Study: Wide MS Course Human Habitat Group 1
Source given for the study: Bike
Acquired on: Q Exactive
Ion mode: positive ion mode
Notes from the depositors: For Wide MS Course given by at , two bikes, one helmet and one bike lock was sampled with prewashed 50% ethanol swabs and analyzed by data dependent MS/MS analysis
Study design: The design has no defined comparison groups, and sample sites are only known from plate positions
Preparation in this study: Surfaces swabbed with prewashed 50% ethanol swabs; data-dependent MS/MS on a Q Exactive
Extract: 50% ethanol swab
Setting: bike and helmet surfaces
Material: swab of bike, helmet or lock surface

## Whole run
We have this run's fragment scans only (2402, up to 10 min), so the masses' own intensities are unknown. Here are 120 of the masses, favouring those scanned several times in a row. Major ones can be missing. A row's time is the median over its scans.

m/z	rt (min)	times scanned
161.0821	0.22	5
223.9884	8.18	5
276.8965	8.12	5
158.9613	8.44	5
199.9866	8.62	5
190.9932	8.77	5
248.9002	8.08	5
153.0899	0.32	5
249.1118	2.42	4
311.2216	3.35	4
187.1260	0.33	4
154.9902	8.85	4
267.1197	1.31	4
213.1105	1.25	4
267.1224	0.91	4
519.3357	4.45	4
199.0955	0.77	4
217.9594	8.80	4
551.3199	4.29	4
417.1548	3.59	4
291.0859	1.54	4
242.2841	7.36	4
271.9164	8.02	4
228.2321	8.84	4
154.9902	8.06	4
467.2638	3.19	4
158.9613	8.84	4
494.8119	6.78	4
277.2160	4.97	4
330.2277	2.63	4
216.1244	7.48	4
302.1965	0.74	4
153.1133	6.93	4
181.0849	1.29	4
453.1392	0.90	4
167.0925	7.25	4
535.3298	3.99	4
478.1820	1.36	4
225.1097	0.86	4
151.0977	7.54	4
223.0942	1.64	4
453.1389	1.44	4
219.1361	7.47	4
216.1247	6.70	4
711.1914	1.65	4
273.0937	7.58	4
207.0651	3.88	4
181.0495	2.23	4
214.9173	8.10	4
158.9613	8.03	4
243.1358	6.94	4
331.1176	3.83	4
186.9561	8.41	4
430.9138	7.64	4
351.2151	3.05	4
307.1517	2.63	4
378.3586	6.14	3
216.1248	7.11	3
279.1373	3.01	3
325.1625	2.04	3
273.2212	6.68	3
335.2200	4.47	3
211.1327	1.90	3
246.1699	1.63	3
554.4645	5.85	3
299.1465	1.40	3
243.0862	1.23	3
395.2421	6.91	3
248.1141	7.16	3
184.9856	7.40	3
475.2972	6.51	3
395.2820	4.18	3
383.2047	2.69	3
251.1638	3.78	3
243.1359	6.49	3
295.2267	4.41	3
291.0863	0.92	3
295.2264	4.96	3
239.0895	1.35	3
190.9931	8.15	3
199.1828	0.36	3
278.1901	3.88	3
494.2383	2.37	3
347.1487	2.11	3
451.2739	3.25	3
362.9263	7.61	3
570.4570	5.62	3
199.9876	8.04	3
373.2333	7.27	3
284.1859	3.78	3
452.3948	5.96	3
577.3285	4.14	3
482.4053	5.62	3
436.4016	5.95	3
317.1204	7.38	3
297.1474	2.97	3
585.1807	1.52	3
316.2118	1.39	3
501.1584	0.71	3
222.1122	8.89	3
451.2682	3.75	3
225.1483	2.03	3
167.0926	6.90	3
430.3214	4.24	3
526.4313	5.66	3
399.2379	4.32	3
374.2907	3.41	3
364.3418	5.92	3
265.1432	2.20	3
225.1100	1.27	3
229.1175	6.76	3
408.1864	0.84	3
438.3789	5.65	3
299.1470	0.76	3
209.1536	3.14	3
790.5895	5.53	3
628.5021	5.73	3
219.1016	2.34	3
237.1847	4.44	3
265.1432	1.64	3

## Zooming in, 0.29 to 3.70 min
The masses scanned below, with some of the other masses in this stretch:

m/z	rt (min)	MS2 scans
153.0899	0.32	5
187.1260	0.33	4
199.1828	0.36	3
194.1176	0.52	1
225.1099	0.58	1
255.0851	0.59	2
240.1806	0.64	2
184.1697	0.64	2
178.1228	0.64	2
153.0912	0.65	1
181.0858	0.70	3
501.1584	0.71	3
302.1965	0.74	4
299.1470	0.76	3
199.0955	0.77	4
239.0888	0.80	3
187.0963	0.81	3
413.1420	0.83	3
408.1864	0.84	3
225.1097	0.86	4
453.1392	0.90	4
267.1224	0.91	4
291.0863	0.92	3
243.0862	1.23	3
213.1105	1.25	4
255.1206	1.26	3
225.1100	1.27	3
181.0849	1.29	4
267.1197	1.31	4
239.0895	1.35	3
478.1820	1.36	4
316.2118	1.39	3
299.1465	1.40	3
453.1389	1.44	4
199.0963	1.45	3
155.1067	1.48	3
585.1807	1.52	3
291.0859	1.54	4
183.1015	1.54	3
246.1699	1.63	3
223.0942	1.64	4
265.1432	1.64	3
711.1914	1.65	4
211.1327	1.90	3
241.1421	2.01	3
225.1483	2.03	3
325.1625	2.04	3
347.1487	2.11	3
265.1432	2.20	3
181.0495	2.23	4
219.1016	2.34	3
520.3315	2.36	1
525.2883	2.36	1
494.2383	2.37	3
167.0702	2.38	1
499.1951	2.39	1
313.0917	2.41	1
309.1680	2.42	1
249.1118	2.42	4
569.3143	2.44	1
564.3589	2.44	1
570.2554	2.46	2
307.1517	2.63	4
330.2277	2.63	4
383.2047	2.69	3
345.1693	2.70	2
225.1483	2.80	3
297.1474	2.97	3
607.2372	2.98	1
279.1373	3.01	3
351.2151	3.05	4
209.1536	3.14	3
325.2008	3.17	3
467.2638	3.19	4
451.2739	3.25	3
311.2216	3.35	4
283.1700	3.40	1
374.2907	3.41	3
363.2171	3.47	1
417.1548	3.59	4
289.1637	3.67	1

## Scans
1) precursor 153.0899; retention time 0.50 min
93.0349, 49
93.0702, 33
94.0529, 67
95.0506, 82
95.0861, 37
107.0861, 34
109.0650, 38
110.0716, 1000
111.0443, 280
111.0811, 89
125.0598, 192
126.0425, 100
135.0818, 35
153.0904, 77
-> Ion C9H13O2+, likely [M+H]+ of C9H12O2; structure open.

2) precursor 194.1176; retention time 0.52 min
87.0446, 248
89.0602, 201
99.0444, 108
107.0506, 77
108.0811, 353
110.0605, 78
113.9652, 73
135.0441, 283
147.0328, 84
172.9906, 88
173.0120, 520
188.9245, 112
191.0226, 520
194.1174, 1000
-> Ion formula C11H16NO2+; adduct and structure open. This scan alone may not settle the call.

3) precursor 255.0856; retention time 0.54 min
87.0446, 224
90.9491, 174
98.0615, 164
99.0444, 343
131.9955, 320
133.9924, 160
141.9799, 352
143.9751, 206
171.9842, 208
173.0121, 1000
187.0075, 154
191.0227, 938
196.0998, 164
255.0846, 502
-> Fragments with one fitting formula: 99.0444 C5H7O2+, 87.0446 C4H7O2+. Candidate ion formulas, none certain: C6H16N4O5P+, score 0.23. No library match.

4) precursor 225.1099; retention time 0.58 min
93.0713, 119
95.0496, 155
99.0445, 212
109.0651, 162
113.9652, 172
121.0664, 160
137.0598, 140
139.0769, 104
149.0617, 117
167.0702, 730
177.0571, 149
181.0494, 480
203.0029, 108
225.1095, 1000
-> Fragments with one fitting formula: 99.0445 C5H7O2+. Formula: undetermined. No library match.

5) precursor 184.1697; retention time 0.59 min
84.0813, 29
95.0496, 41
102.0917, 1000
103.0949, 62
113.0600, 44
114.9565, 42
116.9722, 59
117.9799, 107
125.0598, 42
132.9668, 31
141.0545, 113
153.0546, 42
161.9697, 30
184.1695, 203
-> Ion C11H22NO+, likely [M+H]+ of C11H21NO; structure open. Confidence 0.75.
Peaks:
95.0496 C6H7O+
102.0917 C5H12NO+ (C6H10 lost)
184.1695 C11H22NO+ (precursor)

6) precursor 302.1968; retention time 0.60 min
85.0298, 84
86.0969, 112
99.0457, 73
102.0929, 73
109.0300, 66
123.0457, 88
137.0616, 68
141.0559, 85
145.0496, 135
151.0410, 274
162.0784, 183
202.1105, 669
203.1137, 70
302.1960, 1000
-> Ion formula C15H28NO5+; adduct and structure open. This scan alone may not settle the call.

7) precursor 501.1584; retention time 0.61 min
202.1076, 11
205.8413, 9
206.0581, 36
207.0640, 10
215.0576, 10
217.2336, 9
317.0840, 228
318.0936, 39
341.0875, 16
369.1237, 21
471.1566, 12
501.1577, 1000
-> [M+Na]+ of C20H30O13; a weak lead is COc1cc(OC)c(OC2OC(COC3OCC(O)(CO)C3O)C(O)C(O)C2O)c(OC)c1 or something close to it. Confidence 0.50.
Peaks:
206.0581 C11H10O4+•
317.0840 C11H18NaO9+
341.0875 C15H17O9+
501.1577 C20H30NaO13+ (precursor)

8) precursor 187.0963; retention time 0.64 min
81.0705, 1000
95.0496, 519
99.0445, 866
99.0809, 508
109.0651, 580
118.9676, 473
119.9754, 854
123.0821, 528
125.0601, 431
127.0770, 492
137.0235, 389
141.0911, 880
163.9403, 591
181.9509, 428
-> Mass differences fit CH2O2 to 141.0911. Fragments with one fitting formula: 141.0911 C8H13O2+, 125.0601 C7H9O2+, 109.0651 C7H9O+, 99.0809 C6H11O+, 99.0445 C5H7O2+, 95.0496 C6H7O+, 81.0705 C6H9+. Formula: undetermined. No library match.

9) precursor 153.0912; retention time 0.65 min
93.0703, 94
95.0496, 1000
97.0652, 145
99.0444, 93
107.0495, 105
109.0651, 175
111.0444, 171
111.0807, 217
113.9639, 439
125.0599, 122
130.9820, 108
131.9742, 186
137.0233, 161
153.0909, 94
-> Ion C9H13O2+, likely [M+H]+ of C9H12O2; structure open. Confidence 0.70.
Peaks:
93.0703 C7H9+ (C2H4O2 lost)
95.0496 C6H7O+ (C3H6O lost)
97.0652 C6H9O+ (C3H4O lost)
99.0444 C5H7O2+ (C4H6 lost)
107.0495 C7H7O+ (C2H6O lost)
109.0651 C7H9O+ (C2H4O lost)
111.0444 C6H7O2+ (C3H6 lost)
111.0807 C7H11O+ (C2H2O lost)
125.0599 C7H9O2+ (C2H4 lost)
153.0909 C9H13O2+ (precursor)

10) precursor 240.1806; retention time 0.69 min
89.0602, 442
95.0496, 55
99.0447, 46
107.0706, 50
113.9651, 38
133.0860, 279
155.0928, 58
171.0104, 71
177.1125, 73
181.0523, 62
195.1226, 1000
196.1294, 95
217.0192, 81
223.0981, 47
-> [M+NH4]+ of C10H22O5; best candidate, uncertain: 3,6,9,12-Tetraoxatetradecan-1-ol, CCOCCOCCOCCOCCO. Confidence 0.70. Class: Organooxygen compounds.
Chance of each structure for C10H22O5 [M+NH4]+:
3,6,9,12-Tetraoxatetradecan-1-ol, CCOCCOCCOCCOCCO, p=0.70
other, p=0.30
Peaks:
89.0602 C4H9O2+
95.0496 C6H7O+
99.0447 C5H7O2+
107.0706 C4H11O3+
177.1125 C8H17O4+
195.1226 C8H19O5+ (C2H7N lost)

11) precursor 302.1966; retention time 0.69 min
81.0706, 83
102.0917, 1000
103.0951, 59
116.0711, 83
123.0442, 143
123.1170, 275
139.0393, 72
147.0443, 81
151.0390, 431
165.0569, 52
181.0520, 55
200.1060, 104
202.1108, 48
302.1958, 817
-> Likely CC1(C)CC(OC(=O)CCC(=O)O)CC(C)(C)N1CCO (C15H27NO5, [M+H]+). Confidence 0.70.
Chance of each structure for C15H27NO5 [M+H]+:
CC1(C)CC(OC(=O)CCC(=O)O)CC(C)(C)N1CCO, p=0.70
other, p=0.30
Peaks:
81.0706 C6H9+
102.0917 C5H12NO+
116.0711 C5H10NO2+
123.0442 C7H7O2+
123.1170 C9H15+
139.0393 C7H7O3+
147.0443 C9H7O2+
151.0390 C8H7O3+
302.1958 C15H28NO5+ (precursor)

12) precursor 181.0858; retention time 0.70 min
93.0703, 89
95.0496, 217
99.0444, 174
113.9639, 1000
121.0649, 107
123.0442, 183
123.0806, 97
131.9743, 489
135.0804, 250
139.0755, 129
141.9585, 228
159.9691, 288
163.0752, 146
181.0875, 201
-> Best ion formula, uncertain: C10H13O3+.

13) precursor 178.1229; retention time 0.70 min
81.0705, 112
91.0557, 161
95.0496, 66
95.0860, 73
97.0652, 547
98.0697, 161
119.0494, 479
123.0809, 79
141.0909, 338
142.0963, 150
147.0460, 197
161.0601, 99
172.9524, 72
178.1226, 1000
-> Best ion formula, uncertain: C11H16NO+.

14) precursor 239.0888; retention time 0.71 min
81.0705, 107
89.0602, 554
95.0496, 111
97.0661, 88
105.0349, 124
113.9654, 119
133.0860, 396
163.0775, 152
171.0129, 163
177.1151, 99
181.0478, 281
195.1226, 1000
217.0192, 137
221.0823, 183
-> Fragments with one fitting formula: 133.0860 C6H13O3+, 95.0496 C6H7O+, 89.0602 C4H9O2+, 81.0705 C6H9+. Formula: undetermined. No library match.

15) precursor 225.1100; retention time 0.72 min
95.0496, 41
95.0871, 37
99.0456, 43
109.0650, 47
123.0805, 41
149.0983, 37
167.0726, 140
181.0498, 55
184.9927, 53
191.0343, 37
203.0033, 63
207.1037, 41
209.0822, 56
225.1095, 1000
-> Best ion formula, uncertain: C10H18NaO4+. This scan alone may not settle the call.

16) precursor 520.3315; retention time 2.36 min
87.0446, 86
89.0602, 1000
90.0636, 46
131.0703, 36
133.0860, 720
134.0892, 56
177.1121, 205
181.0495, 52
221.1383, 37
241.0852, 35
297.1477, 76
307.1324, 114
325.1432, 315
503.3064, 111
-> undecaethylene glycol, OCCOCCOCCOCCOCCOCCOCCOCCOCCOCCOCCO; C22H46O12, [M+NH4]+. No standard was run. Confidence 0.93.
Chance of each structure for C22H46O12 [M+NH4]+:
undecaethylene glycol, OCCOCCOCCOCCOCCOCCOCCOCCOCCOCCOCCO, p=0.93
other, p=0.07
Peaks:
87.0446 C4H7O2+
89.0602 C4H9O2+ (piece *CCOCCO)
133.0860 C6H13O3+ (piece *CCOCCOCCO)
177.1121 C8H17O4+ (piece *CCOCCOCCOCCO)
181.0495 C9H9O4+
503.3064 C22H47O12+ (NH3 lost)

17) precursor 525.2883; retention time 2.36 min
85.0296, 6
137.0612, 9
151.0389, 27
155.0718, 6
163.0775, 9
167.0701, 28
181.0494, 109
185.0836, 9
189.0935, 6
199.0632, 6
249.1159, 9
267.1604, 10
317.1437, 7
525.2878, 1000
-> Appears at about the same time as scan 16, and together they fit one molecule, C22H46O12, as [M+NH4]+ there and [M+Na]+ here. Likely undecaethylene glycol, OCCOCCOCCOCCOCCOCCOCCOCCOCCOCCOCCO (C22H46O12, [M+Na]+). Confidence 0.90. Class: Organooxygen compounds. Another ion of the same compound would help confirm this.
Peaks:
151.0389 C8H7O3+
167.0701 C9H11O3+
181.0494 C9H9O4+
267.1604 C15H23O4+
317.1437 C11H25O10+
525.2878 C22H46NaO12+ (precursor)

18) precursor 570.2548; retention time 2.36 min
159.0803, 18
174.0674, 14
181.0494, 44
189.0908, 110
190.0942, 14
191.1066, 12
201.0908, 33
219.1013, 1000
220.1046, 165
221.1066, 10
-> [M+NH4]+ of C27H36O12; a weak lead is 5'-Methoxyisolariciresinol 3alpha-O-beta-glucopyranoside, COc1cc2c(cc1O)C(c1cc(OC)c(O)c(OC)c1)C(COC1OC(CO)C(O)C(O)C1O)C(CO)C2 or something close to it. Confidence 0.53. Class: Lignan glycosides.
Chance of each structure for C27H36O12 [M+NH4]+:
5'-Methoxyisolariciresinol 3alpha-O-beta-glucopyranoside, COc1cc2c(cc1O)C(c1cc(OC)c(O)c(OC)c1)C(COC1OC(CO)C(O)C(O)C1O)C(CO)C2, p=0.18
Lyoniside, COc1cc(C2c3c(cc(OC)c(O)c3OC)CC(CO)C2COC2OCC(O)C(O)C2O)cc(OC)c1O, p=0.13
other, p=0.69
Peaks:
181.0494 C9H9O4+
189.0908 C12H13O2+
219.1013 C13H15O3+

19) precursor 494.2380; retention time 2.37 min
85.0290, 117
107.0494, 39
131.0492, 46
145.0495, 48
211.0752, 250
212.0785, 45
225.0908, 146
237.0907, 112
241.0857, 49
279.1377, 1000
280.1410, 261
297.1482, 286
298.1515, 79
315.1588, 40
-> Ion C25H36NO9+, likely [M+NH4]+ of C25H32O9; structure open.

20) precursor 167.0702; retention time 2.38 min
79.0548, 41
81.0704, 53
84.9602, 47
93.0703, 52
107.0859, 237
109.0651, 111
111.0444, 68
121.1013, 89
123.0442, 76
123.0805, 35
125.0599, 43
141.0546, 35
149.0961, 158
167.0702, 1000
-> Ion C9H11O3+, likely [M+H]+ of C9H10O3; structure open. Confidence 0.83.
Peaks:
79.0548 C6H7+ (C3H4O3 lost)
81.0704 C6H9+ (C3H2O3 lost)
93.0703 C7H9+ (C2H2O3 lost)
109.0651 C7H9O+ (C2H2O2 lost)
111.0444 C6H7O2+ (C3H4O lost)
123.0442 C7H7O2+ (C2H4O lost)
125.0599 C7H9O2+ (C2H2O lost)
141.0546 C7H9O3+ (C2H2 lost)
167.0702 C9H11O3+ (precursor)

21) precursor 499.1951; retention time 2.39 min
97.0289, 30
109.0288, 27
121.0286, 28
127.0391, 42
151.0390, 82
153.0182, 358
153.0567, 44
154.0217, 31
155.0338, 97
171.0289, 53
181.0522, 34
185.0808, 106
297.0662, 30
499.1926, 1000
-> Comes out with scan 19, and the two masses fit one molecule, C25H32O9, as [M+NH4]+ there and [M+Na]+ here. Going by this scan only: Fragments with one fitting formula: 127.0391 C6H7O3+, 109.0288 C6H5O2+, 97.0289 C5H5O2+. Formula: undetermined. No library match.

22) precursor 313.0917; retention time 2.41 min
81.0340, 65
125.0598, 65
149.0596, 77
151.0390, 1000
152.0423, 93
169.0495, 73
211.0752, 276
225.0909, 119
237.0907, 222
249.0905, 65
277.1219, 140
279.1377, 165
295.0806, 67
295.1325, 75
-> Best ion formula, uncertain: C14H17O8+. Confidence 0.88.
Peaks:
81.0340 C5H5O+
125.0598 C7H9O2+
149.0596 C9H9O2+
151.0390 C8H7O3+
169.0495 C8H9O4+
295.0806 C14H15O7+ (H2O lost)

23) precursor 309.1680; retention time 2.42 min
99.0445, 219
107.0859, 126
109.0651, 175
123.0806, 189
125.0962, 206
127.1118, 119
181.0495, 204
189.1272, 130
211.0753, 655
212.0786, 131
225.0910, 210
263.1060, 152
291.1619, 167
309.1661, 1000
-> Fragments with one fitting formula: 127.1118 C8H15O+, 109.0651 C7H9O+, 107.0859 C8H11+, 99.0445 C5H7O2+. Formula: undetermined. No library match.

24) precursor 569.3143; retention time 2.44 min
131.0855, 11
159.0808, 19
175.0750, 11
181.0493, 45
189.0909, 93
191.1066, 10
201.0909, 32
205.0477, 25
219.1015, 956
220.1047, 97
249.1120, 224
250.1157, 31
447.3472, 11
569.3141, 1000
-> Likely dodecaethylene glycol, OCCOCCOCCOCCOCCOCCOCCOCCOCCOCCOCCOCCO (C24H50O13, [M+Na]+). Confidence 0.77. Class: Organooxygen compounds. Another ion of the same compound would help confirm this.
Peaks:
181.0493 C9H9O4+
189.0909 C12H13O2+
219.1015 C13H15O3+
249.1120 C14H17O4+
569.3141 C24H50NaO13+ (precursor)

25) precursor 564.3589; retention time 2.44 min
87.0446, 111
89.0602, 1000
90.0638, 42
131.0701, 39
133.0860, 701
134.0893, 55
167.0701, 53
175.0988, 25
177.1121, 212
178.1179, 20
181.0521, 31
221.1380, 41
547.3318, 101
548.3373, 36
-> Elutes with scan 24, and together they fit one molecule, C24H50O13, as [M+Na]+ there and [M+NH4]+ here. C24H50O13, seen as [M+NH4]+. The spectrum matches dodecaethylene glycol, C(COCCOCCO)OCCOCCOCCOCCOCCOCCOCCOCCOCCO (MSI level 2).
Peaks:
87.0446 C4H7O2+
89.0602 C4H9O2+ (piece *CCOCCO)
131.0701 C6H11O3+
133.0860 C6H13O3+ (piece *CCOCCOCCO)
177.1121 C8H17O4+ (piece *CCOCCOCCOCCO)
221.1380 C10H21O5+ (piece *CCOCCOCCOCCOCCO)
547.3318 C24H51O13+ (NH3 lost)

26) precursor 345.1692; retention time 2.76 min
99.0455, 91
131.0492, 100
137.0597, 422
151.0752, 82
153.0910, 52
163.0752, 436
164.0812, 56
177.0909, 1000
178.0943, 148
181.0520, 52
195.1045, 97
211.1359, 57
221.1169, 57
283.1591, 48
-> Ion C20H25O5+, likely [M+H]+ of C20H24O5; structure open. Confidence 0.91.
Peaks:
131.0492 C9H7O+
137.0597 C8H9O2+
151.0752 C9H11O2+
153.0910 C9H13O2+
163.0752 C10H11O2+
177.0909 C11H13O2+
221.1169 C13H17O3+

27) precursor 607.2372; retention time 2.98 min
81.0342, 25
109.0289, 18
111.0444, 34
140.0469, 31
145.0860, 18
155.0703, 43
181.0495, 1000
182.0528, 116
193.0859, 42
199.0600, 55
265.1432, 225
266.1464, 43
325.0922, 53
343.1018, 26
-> Ion formula C30H39O13+; adduct and structure open. Confidence 0.98.
Peaks:
155.0703 C8H11O3+
181.0495 C9H9O4+
193.0859 C11H13O3+
199.0600 C9H11O5+
265.1432 C15H21O4+
325.0922 C15H17O8+

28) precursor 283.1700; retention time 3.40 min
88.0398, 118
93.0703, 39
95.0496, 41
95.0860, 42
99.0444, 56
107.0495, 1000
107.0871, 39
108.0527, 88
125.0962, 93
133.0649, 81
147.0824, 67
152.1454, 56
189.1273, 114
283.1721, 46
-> Ion formula C19H23O2+; adduct and structure open. Confidence 1.00.
Chance of each structure for C19H24O3 [M+H-H2O]+:
Centrolobol, Oc1ccc(CCCCC(O)CCc2ccc(O)cc2)cc1, p=0.10
other, p=0.90
Peaks:
95.0496 C6H7O+
95.0860 C7H11+
99.0444 C5H7O2+
107.0495 C7H7O+
133.0649 C9H9O+
189.1273 C13H17O+ (C6H6O lost)
283.1721 C19H23O2+ (precursor)

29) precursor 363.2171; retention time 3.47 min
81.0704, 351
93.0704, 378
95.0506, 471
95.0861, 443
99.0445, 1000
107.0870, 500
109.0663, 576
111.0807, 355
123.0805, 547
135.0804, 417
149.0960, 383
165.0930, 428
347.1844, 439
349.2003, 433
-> Ion formula C21H31O5+; adduct and structure open. Confidence 0.94.
Peaks:
81.0704 C6H9+
93.0704 C7H9+
95.0861 C7H11+
99.0445 C5H7O2+
111.0807 C7H11O+
149.0960 C10H13O+
347.1844 C20H27O5+ (CH4 lost)
349.2003 C20H29O5+ (CH2 lost)

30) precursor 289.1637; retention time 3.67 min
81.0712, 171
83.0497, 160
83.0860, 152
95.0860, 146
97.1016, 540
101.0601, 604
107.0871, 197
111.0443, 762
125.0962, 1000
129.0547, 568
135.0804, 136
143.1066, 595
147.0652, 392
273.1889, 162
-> Ion formula C14H25O6+; adduct and structure open. Confidence 0.99.
Peaks:
83.0497 C5H7O+
83.0860 C6H11+
95.0860 C7H11+
97.1016 C7H13+
101.0601 C5H9O2+
111.0443 C6H7O2+
129.0547 C6H9O3+
143.1066 C8H15O2+
147.0652 C6H11O4+

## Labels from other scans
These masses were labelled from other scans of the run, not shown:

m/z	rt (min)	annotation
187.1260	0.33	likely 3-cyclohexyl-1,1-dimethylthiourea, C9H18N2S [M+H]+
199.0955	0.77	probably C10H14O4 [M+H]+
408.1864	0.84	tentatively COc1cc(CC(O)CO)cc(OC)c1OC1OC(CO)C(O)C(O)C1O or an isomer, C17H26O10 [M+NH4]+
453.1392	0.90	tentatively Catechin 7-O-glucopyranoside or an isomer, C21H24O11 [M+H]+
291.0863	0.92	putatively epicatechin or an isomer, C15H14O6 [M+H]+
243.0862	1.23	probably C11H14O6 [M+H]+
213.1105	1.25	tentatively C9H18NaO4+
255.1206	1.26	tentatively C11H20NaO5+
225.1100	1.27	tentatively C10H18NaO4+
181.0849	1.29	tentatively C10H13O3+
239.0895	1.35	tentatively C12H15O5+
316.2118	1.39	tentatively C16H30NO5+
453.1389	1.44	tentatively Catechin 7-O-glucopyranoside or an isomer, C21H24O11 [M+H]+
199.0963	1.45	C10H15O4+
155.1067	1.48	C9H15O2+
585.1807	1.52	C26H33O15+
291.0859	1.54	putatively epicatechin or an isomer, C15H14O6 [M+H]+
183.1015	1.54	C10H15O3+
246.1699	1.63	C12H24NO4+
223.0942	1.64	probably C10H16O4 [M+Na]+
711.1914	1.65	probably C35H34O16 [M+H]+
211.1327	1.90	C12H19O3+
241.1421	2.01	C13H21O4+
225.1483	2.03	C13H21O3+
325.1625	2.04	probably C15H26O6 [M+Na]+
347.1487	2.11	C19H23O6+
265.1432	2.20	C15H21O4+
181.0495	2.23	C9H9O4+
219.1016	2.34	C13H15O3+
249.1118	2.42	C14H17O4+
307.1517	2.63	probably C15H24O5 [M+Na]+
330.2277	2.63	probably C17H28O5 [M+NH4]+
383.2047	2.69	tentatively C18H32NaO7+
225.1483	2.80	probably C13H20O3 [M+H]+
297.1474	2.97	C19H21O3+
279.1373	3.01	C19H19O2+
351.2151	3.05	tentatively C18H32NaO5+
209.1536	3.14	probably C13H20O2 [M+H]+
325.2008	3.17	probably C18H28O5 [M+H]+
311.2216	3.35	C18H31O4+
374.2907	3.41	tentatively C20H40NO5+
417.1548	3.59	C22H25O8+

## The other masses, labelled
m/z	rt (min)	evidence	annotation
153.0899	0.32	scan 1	probably C9H12O2 [M+H]+
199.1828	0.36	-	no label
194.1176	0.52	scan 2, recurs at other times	probably C11H16NO2+ (perhaps background, or a peak's tail)
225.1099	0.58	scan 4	no label
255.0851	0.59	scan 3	no label
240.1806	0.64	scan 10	tentatively 3,6,9,12-Tetraoxatetradecan-1-ol, C10H22O5 [M+NH4]+, usually a lab contaminant
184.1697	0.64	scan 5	probably C11H21NO [M+H]+
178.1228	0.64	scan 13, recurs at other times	tentatively C11H16NO+ (perhaps background, or a peak's tail)
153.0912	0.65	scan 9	probably C9H12O2 [M+H]+
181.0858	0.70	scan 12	tentatively C10H13O3+
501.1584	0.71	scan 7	tentatively COc1cc(OC)c(OC2OC(COC3OCC(O)(CO)C3O)C(O)C(O)C2O)c(OC)c1 or an isomer, C20H30O13 [M+Na]+
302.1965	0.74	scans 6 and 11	likely CC1(C)CC(OC(=O)CCC(=O)O)CC(C)(C)N1CCO, C15H27NO5 [M+H]+, usually a lab contaminant
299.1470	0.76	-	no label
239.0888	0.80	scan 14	no label
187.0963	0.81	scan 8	no label
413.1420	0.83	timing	probably [M+Na]+ of the molecule that gives 408.1864 (tentatively COc1cc(CC(O)CO)cc(OC)c1OC1OC(CO)C(O)C(O)C1O or an isomer)
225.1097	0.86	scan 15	tentatively C10H18NaO4+
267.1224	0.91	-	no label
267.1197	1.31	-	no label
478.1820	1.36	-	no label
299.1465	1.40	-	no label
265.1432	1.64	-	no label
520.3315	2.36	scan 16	undecaethylene glycol, C22H46O12 [M+NH4]+, usually a lab contaminant
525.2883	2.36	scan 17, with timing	probably [M+Na]+ of the molecule that gives 520.3315 (undecaethylene glycol), usually a lab contaminant
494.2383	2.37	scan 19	probably C25H32O9 [M+NH4]+
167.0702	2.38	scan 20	probably C9H10O3 [M+H]+
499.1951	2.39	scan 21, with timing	probably [M+Na]+ of the molecule that gives 494.2383 (C25H32O9)
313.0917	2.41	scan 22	tentatively C14H17O8+
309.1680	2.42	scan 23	no label
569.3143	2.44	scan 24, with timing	probably [M+Na]+ of the molecule that gives 564.3589 (putatively dodecaethylene glycol), usually a lab contaminant
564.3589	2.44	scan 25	putatively dodecaethylene glycol, C24H50O13 [M+NH4]+, usually a lab contaminant
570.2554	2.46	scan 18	tentatively 5'-Methoxyisolariciresinol 3alpha-O-beta-glucopyranoside or an isomer, C27H36O12 [M+NH4]+
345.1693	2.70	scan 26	probably C20H24O5 [M+H]+
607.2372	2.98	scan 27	C30H39O13+
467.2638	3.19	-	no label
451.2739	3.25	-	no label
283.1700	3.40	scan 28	C19H23O2+
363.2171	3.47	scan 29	C21H31O5+
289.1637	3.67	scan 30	C14H25O6+

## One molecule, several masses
- At 0.84 min, 2 masses probably come from one molecule, tentatively COc1cc(CC(O)CO)cc(OC)c1OC1OC(CO)C(O)C(O)C1O or an isomer (C17H26O10): 408.1864 [M+NH4]+ and 413.1420 [M+Na]+.
- At 2.36 min, 2 masses probably come from one molecule, undecaethylene glycol (C22H46O12), usually a lab contaminant: 520.3315 [M+NH4]+ and 525.2883 [M+Na]+.
- At 2.37 min, 2 masses probably come from one molecule, C25H32O9: 494.2383 [M+NH4]+ and 499.1951 [M+Na]+.
- At 2.44 min, 2 masses probably come from one molecule, putatively dodecaethylene glycol (C24H50O13), usually a lab contaminant: 564.3589 [M+NH4]+ and 569.3143 [M+Na]+.